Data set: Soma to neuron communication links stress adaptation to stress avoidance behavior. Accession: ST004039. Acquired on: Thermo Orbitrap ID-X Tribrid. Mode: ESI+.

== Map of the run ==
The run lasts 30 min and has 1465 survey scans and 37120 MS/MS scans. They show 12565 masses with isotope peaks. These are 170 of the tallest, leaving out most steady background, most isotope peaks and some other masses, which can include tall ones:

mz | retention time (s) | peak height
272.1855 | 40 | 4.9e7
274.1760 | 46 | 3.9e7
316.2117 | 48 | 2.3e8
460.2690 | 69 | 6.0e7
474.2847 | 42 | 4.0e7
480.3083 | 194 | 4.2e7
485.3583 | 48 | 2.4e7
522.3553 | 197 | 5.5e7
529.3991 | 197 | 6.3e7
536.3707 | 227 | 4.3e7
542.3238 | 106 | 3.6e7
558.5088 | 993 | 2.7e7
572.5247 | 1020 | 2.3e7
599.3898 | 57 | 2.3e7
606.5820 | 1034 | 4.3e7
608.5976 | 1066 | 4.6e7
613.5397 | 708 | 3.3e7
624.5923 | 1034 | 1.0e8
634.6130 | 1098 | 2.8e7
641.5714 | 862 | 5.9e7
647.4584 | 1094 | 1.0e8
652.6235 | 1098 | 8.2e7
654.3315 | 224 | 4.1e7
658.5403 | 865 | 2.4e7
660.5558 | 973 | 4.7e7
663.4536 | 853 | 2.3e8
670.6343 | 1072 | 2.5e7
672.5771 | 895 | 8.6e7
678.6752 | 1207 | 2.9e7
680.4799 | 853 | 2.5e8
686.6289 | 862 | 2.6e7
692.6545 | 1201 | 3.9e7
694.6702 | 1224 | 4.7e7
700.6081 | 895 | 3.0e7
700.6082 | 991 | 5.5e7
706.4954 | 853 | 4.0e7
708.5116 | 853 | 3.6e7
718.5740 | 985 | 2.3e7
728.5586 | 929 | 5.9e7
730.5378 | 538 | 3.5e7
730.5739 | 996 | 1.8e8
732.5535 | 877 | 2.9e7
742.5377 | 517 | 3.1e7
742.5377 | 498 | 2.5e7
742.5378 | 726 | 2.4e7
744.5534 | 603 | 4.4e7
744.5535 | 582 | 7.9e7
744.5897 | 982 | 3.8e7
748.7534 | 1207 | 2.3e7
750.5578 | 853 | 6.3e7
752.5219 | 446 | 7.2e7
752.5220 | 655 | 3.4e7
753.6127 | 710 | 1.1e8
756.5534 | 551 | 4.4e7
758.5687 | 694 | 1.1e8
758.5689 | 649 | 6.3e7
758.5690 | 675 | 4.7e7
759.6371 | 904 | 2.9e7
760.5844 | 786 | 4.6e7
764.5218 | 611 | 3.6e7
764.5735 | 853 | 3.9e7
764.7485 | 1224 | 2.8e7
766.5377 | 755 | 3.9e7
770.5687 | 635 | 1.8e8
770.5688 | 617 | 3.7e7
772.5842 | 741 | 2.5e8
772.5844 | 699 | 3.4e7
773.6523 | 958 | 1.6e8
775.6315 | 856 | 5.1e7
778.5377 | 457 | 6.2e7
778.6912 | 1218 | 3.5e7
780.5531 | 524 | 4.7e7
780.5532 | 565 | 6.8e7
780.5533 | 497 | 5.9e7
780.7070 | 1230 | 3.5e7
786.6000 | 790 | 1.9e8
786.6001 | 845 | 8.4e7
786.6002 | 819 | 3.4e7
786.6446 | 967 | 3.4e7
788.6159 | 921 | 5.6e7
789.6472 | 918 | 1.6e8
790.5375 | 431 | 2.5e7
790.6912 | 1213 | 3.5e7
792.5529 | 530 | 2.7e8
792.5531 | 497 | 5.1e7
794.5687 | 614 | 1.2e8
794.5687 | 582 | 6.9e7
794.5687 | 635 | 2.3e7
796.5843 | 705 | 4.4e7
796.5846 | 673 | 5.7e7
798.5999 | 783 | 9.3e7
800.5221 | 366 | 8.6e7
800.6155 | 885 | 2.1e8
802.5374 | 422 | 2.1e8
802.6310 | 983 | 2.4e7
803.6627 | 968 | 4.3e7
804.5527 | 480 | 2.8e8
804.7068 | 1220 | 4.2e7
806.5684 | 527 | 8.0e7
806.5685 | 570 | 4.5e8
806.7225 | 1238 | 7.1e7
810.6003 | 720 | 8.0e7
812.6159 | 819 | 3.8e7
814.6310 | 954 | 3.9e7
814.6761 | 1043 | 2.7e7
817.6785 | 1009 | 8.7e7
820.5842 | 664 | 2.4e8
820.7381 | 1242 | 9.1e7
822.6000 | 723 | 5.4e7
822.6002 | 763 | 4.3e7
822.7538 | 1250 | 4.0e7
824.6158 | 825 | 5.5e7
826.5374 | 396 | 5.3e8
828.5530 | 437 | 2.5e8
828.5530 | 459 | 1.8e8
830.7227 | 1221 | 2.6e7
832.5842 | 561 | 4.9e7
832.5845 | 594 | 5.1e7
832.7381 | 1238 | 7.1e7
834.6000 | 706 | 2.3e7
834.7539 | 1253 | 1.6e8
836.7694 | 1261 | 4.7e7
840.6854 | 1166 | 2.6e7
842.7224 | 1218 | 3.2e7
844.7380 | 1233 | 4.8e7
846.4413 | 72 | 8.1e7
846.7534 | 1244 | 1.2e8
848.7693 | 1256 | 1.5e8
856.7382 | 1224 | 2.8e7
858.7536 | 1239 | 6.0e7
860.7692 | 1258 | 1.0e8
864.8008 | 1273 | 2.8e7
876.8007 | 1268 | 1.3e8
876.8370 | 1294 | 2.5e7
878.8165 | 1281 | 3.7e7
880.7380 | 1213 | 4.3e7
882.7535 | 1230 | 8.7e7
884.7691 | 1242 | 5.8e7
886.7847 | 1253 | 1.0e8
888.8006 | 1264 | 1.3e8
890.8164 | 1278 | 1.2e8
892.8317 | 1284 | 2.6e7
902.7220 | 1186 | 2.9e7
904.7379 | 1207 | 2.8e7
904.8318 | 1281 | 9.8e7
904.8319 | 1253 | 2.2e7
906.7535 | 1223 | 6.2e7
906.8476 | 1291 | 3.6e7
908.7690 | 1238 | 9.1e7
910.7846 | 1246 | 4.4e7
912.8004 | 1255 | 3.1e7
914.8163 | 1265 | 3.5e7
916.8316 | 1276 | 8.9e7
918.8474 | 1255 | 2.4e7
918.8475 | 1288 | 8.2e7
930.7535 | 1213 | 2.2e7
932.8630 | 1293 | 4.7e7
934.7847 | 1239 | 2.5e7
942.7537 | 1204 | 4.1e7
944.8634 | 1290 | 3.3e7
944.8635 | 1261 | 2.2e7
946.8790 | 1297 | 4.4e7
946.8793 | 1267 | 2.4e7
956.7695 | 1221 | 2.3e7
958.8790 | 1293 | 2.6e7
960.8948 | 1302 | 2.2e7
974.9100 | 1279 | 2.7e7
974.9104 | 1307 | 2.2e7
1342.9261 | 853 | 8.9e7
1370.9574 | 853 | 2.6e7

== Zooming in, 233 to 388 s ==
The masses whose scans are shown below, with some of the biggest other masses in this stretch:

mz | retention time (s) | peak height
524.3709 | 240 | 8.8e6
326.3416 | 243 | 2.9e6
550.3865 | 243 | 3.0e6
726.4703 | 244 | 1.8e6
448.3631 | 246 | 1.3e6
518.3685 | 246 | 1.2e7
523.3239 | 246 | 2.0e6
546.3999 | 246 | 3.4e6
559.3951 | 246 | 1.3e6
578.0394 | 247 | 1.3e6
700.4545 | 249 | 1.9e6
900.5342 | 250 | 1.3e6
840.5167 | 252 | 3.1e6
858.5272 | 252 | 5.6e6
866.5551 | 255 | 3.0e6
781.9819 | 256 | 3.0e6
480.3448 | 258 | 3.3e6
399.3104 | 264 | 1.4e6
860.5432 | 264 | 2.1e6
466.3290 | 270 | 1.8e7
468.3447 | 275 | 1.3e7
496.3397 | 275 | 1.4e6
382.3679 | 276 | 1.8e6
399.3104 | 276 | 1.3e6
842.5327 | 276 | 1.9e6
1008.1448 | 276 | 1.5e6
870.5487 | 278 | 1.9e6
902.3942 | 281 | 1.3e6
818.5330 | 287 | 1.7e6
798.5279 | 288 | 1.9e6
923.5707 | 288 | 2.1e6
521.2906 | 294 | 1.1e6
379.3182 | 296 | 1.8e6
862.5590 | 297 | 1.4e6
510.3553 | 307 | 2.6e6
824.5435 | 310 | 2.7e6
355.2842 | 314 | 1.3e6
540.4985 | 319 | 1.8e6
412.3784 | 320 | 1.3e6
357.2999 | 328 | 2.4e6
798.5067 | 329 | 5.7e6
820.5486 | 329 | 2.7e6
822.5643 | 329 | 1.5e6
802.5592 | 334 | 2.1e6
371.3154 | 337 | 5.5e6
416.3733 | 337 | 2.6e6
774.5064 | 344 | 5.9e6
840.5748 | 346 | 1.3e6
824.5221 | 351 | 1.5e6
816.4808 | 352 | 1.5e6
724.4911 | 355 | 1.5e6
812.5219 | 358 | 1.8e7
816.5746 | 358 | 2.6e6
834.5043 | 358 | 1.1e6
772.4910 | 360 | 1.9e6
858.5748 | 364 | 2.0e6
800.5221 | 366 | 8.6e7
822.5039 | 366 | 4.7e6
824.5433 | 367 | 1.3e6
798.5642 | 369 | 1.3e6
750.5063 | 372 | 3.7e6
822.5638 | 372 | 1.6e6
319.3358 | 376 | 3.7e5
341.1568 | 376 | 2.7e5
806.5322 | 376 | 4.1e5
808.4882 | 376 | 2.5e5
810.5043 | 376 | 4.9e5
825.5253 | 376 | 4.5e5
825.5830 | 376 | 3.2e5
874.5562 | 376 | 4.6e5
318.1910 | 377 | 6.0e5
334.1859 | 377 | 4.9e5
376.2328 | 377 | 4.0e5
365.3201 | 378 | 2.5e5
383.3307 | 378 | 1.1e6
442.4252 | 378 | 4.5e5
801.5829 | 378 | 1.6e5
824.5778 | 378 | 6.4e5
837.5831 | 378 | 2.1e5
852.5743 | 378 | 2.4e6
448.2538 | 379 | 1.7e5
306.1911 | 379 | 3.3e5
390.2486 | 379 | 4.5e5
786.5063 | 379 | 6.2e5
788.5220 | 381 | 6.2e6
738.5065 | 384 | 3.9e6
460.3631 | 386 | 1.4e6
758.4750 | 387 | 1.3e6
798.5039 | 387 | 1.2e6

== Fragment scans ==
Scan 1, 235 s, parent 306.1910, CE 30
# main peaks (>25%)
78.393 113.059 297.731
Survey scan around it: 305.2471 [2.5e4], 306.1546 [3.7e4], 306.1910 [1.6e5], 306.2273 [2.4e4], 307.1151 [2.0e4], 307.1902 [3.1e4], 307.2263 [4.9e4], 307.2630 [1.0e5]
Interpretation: Composition C14H28NO6+; not identified further. This scan alone may not settle the call. Much of the strong signal is not assigned to this ion.

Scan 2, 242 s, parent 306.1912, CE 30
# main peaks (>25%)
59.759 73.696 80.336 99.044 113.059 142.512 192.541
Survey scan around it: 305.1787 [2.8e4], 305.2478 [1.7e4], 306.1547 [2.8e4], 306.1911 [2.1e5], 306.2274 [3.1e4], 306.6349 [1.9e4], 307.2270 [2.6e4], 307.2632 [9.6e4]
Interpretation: Composition C14H28NO6+; not identified further. Much of the strong signal is not assigned to this ion.

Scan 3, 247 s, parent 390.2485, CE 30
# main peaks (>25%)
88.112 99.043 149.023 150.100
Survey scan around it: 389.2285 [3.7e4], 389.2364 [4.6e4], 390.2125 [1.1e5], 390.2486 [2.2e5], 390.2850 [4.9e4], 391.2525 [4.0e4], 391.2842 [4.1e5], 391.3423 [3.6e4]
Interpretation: Tentative composition C19H36NO7+. This scan alone may not settle the call.
Peaks: m/z 88.112 C5H14N+ | m/z 99.043 C5H7O2+ | m/z 149.023 C8H5O3+

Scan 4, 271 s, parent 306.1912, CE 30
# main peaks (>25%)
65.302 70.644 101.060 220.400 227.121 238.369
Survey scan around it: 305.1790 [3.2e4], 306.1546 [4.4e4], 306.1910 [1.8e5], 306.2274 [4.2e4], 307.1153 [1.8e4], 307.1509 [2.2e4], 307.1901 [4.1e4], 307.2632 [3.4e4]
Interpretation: Tentative composition C14H28NO6+. This scan alone may not settle the call. Much of the strong signal is not assigned to this ion.

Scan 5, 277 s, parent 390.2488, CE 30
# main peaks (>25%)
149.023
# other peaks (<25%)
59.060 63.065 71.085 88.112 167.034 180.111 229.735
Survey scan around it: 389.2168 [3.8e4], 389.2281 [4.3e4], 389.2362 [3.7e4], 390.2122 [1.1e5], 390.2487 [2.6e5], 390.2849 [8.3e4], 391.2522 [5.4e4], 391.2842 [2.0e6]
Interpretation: Fragments with one fitting formula: 71.085 C5H11+, 59.060 C2H7N2+.

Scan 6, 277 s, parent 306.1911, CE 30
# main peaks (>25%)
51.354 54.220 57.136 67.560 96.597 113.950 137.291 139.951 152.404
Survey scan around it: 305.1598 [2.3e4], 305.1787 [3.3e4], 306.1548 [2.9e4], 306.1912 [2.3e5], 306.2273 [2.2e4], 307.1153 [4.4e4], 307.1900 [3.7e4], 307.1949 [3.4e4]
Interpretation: Tentative composition C14H28NO6+. This scan alone may not settle the call. Much of the strong signal is not assigned to this ion.

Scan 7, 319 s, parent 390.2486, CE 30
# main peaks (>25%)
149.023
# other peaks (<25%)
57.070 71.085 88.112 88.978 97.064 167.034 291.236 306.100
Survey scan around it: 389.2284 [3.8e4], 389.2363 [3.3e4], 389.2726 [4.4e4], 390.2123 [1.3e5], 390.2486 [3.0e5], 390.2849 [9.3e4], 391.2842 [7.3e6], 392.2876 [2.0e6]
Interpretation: Fragments with one fitting formula: 88.112 C5H14N+, 71.085 C5H11+, 57.070 C4H9+.

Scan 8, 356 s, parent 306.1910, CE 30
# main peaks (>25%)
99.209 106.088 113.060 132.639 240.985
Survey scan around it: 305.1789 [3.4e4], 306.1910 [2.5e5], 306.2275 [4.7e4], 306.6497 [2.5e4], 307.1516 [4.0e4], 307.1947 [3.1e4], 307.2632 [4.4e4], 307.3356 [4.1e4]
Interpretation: Composition C14H28NO6+; not identified further.

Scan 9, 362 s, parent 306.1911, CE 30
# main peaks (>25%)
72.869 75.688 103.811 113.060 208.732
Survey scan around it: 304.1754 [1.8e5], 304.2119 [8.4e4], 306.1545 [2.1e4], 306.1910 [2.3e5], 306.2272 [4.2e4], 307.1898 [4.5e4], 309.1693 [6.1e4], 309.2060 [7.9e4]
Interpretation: Composition C14H28NO6+; not identified further. This scan alone may not settle the call. Much of the strong signal is not assigned to this ion.

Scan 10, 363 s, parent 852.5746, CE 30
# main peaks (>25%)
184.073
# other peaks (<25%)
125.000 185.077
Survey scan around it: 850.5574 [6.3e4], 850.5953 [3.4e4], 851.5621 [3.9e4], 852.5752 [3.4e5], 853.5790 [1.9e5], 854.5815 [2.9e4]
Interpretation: Composition C47H83NO10P+; not identified further.
Peaks: m/z 184.073 C5H15NO4P+

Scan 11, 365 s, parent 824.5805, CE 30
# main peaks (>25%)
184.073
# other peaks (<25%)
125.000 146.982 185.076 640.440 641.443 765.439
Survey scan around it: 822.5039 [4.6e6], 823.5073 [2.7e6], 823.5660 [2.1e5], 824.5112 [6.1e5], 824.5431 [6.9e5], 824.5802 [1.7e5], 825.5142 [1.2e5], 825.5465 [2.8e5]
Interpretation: Likely the lipid PC 38:5;O (C46H82NO9P, [M+H]+). The spectrum may be mixed.
Peaks: m/z 184.073 C5H15NO4P+

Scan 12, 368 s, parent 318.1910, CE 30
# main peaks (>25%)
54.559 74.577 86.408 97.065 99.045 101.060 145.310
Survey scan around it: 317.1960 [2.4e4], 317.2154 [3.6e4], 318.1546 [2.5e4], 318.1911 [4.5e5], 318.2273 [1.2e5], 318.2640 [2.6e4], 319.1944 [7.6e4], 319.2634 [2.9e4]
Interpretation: Composition C15H28NO6+; not identified further.
Peaks: m/z 97.065 C6H9O+ | m/z 99.045 C5H7O2+ | m/z 101.060 C5H9O2+

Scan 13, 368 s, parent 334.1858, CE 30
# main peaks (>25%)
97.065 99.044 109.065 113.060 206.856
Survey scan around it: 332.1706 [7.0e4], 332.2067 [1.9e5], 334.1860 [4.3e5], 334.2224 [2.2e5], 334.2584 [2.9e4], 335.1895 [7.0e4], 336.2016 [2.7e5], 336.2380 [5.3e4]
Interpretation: Tentative composition C15H28NO7+.
Peaks: m/z 97.065 C6H9O+ | m/z 99.044 C5H7O2+ | m/z 109.065 C7H9O+ | m/z 113.060 C6H9O2+

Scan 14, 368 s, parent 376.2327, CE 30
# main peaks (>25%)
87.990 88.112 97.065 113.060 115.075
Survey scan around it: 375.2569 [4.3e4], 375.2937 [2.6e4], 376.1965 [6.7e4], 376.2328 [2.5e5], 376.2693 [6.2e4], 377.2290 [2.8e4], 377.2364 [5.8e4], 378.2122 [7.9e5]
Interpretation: Tentative composition C18H34NO7+.
Peaks: m/z 97.065 C6H9O+ | m/z 113.060 C6H9O2+ | m/z 115.075 C6H11O2+

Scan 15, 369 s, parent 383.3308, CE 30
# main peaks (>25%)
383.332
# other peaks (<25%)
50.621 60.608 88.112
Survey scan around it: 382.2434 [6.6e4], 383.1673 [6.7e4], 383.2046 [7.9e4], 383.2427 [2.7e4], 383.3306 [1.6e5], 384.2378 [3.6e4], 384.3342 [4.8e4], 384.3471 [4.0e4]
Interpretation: Tentative composition C27H43O+. This scan alone may not settle the call. The spectrum may be mixed.

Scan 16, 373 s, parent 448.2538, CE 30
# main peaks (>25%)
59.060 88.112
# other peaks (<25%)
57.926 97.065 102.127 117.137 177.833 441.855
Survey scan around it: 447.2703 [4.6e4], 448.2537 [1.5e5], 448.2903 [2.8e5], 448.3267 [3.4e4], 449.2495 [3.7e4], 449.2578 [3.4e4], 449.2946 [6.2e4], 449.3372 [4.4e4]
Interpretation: Fragments with one fitting formula: 102.127 C6H16N+, 88.112 C5H14N+, 59.060 C2H7N2+. The spectrum may be mixed.

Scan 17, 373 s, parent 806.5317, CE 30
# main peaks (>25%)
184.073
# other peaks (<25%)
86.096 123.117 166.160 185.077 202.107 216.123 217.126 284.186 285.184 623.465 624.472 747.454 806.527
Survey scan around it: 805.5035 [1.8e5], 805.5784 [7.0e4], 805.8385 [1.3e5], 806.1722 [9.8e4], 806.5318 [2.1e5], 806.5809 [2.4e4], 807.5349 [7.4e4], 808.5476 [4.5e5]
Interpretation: Tentative composition C43H78NNaO9P+. Class: Glycerophospholipids. This ion alone may not settle the call. The spectrum may be mixed.
Peaks: m/z 86.096 C5H12N+ | m/z 123.117 C9H15+ | m/z 202.107 C9H16NO4+ | m/z 216.123 C10H18NO4+ | m/z 285.184 C19H25O2+ | m/z 747.454 C40H69NaO9P+ | m/z 806.527 C43H78NNaO9P+ precursor

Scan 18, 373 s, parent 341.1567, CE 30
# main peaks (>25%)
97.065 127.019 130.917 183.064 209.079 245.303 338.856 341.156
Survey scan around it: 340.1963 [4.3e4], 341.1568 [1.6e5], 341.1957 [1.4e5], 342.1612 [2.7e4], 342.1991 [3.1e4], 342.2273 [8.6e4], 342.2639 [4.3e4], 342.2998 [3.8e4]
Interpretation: Tentative composition C15H26NaO7+. This spectrum alone may not be enough to confirm it. The spectrum may be mixed.

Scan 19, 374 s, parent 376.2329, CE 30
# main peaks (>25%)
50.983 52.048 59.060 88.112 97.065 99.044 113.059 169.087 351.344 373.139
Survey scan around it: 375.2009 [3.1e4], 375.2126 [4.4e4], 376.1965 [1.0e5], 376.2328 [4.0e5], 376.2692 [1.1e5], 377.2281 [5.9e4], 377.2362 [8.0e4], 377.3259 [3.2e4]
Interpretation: Tentative composition C18H34NO7+. This scan alone may not settle the call.

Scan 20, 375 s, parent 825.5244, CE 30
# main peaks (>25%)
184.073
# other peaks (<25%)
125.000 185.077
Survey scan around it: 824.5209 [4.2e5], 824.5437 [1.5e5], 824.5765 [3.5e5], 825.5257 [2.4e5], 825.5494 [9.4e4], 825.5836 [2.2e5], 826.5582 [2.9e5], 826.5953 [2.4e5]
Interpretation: Tentative composition C46H76NNaO8P+. Class: Glycerophospholipids. What was isolated is the M+1 isotope of that ion. The spectrum may be mixed.

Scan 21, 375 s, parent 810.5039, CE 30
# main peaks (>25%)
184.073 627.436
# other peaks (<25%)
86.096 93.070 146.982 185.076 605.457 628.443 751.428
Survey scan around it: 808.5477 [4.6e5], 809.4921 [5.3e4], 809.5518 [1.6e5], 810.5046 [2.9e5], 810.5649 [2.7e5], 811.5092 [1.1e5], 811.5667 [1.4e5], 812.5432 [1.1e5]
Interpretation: Tentative composition C45H74NNaO8P+. This ion alone may not settle the call.
Peaks: m/z 86.096 C5H12N+ | m/z 146.982 C2H5NaO4P+ | m/z 628.443 C36H64NNaO4P+ | m/z 751.428 C42H65NaO8P+

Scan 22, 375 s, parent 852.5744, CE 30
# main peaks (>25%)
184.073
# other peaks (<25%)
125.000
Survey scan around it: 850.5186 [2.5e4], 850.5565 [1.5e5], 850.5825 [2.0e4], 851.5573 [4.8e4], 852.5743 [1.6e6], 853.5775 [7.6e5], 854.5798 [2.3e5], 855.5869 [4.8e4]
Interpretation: Composition C47H83NO10P+; not identified further.
Peaks: m/z 184.073 C5H15NO4P+

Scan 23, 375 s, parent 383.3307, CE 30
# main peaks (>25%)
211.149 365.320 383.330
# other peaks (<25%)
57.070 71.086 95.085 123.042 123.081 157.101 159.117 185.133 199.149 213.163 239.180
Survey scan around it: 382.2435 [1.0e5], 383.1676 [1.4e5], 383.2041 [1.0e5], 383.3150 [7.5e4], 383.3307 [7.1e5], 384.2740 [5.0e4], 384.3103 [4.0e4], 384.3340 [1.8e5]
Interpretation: Composition C27H43O+; not identified further. Class: Steroids and steroid derivatives.
Peaks: m/z 57.070 C4H9+ | m/z 71.086 C5H11+ | m/z 95.085 C7H11+ | m/z 123.081 C8H11O+ | m/z 157.101 C12H13+ | m/z 159.117 C12H15+ | m/z 199.149 C15H19+ | m/z 211.149 C16H19+ | m/z 213.163 C16H21+ | m/z 365.320 C27H41+ | m/z 383.330 C27H43O+ precursor

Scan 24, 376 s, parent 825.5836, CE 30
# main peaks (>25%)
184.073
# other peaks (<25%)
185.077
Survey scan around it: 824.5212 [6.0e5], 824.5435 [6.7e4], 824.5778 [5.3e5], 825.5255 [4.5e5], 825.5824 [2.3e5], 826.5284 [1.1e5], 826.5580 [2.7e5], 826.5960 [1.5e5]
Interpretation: Likely the lipid PC 38:5;O (C46H82NO9P, [M+H]+). What was isolated is the M+1 isotope of that ion. The spectrum may be mixed.

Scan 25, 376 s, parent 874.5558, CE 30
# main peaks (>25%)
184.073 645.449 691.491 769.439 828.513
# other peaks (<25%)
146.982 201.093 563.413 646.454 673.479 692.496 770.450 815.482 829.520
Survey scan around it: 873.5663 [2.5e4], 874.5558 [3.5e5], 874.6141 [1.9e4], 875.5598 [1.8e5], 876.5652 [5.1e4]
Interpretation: Composition C47H82NNaO10P+; not identified further. This ion alone may not settle the call.
Peaks: m/z 146.982 C2H5NaO4P+ | m/z 815.482 C44H73NaO10P+ | m/z 828.513 C45H76NNaO9P+

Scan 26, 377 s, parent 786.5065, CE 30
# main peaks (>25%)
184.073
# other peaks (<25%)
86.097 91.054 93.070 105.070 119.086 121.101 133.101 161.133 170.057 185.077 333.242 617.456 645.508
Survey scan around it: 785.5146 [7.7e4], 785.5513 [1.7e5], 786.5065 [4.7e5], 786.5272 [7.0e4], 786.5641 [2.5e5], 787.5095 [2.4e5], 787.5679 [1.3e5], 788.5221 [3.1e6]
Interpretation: Composition C45H73NO8P+; not identified further. Class: Glycerophospholipids.
Peaks: m/z 91.054 C7H7+ | m/z 93.070 C7H9+ | m/z 119.086 C9H11+ | m/z 133.101 C10H13+ | m/z 170.057 C4H13NO4P+ | m/z 184.073 C5H15NO4P+ | m/z 333.242 C21H33O3+ | m/z 617.456 C41H61O4+

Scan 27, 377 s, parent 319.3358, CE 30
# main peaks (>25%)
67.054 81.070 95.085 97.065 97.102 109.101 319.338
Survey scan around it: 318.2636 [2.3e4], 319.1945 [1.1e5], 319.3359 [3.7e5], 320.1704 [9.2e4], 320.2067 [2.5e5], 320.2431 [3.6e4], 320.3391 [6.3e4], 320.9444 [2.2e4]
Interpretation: Composition C23H43+; not identified further.
Peaks: m/z 67.054 C5H7+ | m/z 81.070 C6H9+ | m/z 95.085 C7H11+ | m/z 97.102 C7H13+ | m/z 109.101 C8H13+ | m/z 319.338 C23H43+ precursor

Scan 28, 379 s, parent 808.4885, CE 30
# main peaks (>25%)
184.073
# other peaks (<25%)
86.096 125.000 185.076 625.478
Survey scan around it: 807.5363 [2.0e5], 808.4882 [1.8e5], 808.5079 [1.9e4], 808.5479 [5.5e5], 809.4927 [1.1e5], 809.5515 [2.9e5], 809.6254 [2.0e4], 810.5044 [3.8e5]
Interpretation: Composition C45H72NNaO8P+; not identified further. This ion alone may not settle the call.

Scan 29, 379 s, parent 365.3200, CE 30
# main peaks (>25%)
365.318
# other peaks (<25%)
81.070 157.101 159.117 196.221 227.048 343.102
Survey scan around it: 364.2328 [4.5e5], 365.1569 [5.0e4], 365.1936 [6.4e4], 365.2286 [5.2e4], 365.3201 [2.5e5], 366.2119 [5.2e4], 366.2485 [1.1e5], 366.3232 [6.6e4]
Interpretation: Composition C27H41+; not identified further. This ion alone may not settle the call.
Peaks: m/z 81.070 C6H9+ | m/z 157.101 C12H13+ | m/z 159.117 C12H15+ | m/z 365.318 C27H41+ precursor

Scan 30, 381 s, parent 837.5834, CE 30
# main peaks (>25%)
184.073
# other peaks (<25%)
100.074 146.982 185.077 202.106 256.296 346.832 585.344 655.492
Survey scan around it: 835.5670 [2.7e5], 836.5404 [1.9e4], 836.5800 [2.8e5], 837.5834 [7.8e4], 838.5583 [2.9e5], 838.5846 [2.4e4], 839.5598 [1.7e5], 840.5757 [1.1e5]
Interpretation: Tentative composition C47H83NO9P+.

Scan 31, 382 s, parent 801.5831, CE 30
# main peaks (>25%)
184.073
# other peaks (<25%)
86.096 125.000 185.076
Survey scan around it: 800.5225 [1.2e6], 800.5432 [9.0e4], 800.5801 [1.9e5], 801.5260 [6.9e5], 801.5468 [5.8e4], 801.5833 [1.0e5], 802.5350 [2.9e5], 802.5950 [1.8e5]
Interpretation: Likely the lipid PC 36:3;O (C44H82NO9P, [M+H]+). What was isolated is the M+1 isotope of that ion. The spectrum may be mixed.

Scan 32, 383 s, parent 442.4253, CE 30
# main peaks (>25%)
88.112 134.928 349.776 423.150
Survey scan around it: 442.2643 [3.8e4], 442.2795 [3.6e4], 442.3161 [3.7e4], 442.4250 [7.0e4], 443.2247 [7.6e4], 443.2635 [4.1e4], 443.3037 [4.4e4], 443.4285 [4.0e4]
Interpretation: Tentative composition C27H56NO3+. Much of the strong signal is not assigned to this ion. The spectrum may be mixed.

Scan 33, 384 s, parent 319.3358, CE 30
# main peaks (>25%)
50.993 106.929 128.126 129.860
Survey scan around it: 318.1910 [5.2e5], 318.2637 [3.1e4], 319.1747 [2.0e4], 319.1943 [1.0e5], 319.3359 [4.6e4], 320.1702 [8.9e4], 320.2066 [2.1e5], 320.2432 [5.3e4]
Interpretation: Composition C23H43+; not identified further. This scan alone may not settle the call. Much of the strong signal is not assigned to this ion. The spectrum may be mixed.

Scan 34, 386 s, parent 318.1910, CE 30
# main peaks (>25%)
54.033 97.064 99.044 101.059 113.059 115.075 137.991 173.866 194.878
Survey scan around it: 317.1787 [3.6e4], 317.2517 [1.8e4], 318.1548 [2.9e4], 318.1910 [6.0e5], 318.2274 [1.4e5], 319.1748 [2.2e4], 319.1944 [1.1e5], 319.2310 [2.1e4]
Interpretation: Tentative composition C15H28NO6+.
Peaks: m/z 97.064 C6H9O+ | m/z 99.044 C5H7O2+ | m/z 101.059 C5H9O2+ | m/z 113.059 C6H9O2+ | m/z 115.075 C6H11O2+

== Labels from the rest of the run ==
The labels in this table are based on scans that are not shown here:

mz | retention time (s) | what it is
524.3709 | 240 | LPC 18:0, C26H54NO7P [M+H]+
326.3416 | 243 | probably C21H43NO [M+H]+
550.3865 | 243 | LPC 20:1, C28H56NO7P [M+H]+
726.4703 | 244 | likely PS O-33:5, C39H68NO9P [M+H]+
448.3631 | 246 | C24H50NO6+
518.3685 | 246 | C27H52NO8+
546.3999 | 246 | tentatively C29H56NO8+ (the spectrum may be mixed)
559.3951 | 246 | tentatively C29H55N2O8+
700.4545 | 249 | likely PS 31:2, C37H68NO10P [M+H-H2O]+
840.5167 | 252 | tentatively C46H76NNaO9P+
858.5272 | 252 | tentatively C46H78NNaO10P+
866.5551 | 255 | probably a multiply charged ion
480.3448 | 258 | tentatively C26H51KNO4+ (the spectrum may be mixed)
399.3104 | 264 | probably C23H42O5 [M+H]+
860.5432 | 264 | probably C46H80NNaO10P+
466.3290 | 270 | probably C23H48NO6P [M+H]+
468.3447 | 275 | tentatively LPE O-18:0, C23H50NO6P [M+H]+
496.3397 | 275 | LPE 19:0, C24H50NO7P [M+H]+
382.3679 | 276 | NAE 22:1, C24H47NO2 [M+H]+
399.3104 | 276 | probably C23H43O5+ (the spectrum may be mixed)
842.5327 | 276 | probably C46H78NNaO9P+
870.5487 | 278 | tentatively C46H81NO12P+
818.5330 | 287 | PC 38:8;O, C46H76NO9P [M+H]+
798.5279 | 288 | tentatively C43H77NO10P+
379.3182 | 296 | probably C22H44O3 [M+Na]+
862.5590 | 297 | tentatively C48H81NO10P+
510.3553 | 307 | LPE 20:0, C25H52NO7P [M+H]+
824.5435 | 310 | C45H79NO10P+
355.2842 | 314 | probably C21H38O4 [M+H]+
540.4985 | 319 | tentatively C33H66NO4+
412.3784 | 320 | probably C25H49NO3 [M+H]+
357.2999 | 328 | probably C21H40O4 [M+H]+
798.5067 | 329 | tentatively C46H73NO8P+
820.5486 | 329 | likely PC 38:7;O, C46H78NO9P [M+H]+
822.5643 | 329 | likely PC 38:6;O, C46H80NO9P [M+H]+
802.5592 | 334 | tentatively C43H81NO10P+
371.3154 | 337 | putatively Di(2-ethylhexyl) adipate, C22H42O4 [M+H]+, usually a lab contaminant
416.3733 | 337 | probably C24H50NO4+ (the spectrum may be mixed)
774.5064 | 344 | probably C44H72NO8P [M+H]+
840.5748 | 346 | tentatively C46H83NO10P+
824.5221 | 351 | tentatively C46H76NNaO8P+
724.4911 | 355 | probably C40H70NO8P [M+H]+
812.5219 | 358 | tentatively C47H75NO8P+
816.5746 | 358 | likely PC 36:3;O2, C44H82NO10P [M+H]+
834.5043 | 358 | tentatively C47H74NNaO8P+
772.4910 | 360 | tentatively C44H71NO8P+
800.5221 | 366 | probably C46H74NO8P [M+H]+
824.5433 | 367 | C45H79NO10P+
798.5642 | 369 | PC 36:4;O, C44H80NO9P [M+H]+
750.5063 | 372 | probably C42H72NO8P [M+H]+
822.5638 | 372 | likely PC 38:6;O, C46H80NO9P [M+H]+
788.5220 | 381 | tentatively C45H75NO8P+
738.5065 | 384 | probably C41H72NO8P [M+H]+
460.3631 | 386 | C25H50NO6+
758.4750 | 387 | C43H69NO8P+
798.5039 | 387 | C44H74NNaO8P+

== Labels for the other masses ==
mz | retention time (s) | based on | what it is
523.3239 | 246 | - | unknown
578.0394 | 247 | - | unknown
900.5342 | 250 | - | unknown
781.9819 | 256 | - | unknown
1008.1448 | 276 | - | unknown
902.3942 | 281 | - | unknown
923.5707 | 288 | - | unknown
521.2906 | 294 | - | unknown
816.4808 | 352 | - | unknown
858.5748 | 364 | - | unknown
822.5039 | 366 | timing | probably [M+Na]+ of the molecule that gives 800.5221 (C46H74NO8P)
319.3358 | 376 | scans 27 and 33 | C23H43+
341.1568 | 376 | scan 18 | tentatively C15H26NaO7+ (the spectrum may be mixed)
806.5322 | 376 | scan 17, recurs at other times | tentatively C43H78NNaO9P+ (the spectrum may be mixed) (perhaps background, or a peak's tail)
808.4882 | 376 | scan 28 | probably C45H72NNaO8P+
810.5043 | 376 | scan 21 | tentatively C45H74NNaO8P+
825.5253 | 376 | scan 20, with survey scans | probably an isotope peak of 824.5220
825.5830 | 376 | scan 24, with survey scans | probably an isotope peak of 824.5778
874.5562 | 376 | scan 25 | probably C47H82NNaO10P+
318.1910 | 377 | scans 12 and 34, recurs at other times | C15H28NO6+ (perhaps background, or a peak's tail)
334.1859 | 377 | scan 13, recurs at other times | tentatively C15H28NO7+ (perhaps background, or a peak's tail)
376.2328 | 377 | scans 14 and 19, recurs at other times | tentatively C18H34NO7+ (perhaps background, or a peak's tail)
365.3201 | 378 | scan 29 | probably C27H41+
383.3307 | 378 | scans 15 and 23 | tentatively C27H43O+ (the spectrum may be mixed)
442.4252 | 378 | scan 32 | tentatively C27H56NO3+ (the spectrum may be mixed)
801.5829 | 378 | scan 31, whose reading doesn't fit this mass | unknown
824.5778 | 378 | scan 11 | likely PC 38:5;O, C46H82NO9P [M+H]+ (the spectrum may be mixed)
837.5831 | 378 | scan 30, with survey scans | probably an isotope peak of 836.5794
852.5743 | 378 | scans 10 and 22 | C47H83NO10P+
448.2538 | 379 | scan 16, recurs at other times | unknown (perhaps background, or a peak's tail)
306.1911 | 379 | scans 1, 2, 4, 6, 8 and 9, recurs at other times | probably C14H28NO6+ (the spectrum may be mixed) (perhaps background, or a peak's tail)
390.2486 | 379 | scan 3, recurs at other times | tentatively C19H36NO7+ (perhaps background, or a peak's tail)
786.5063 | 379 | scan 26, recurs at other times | C45H73NO8P+ (perhaps background, or a peak's tail)

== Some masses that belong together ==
- At 366 s, 2 masses probably come from one molecule, C46H74NO8P: 800.5221 [M+H]+ and 822.5039 [M+Na]+.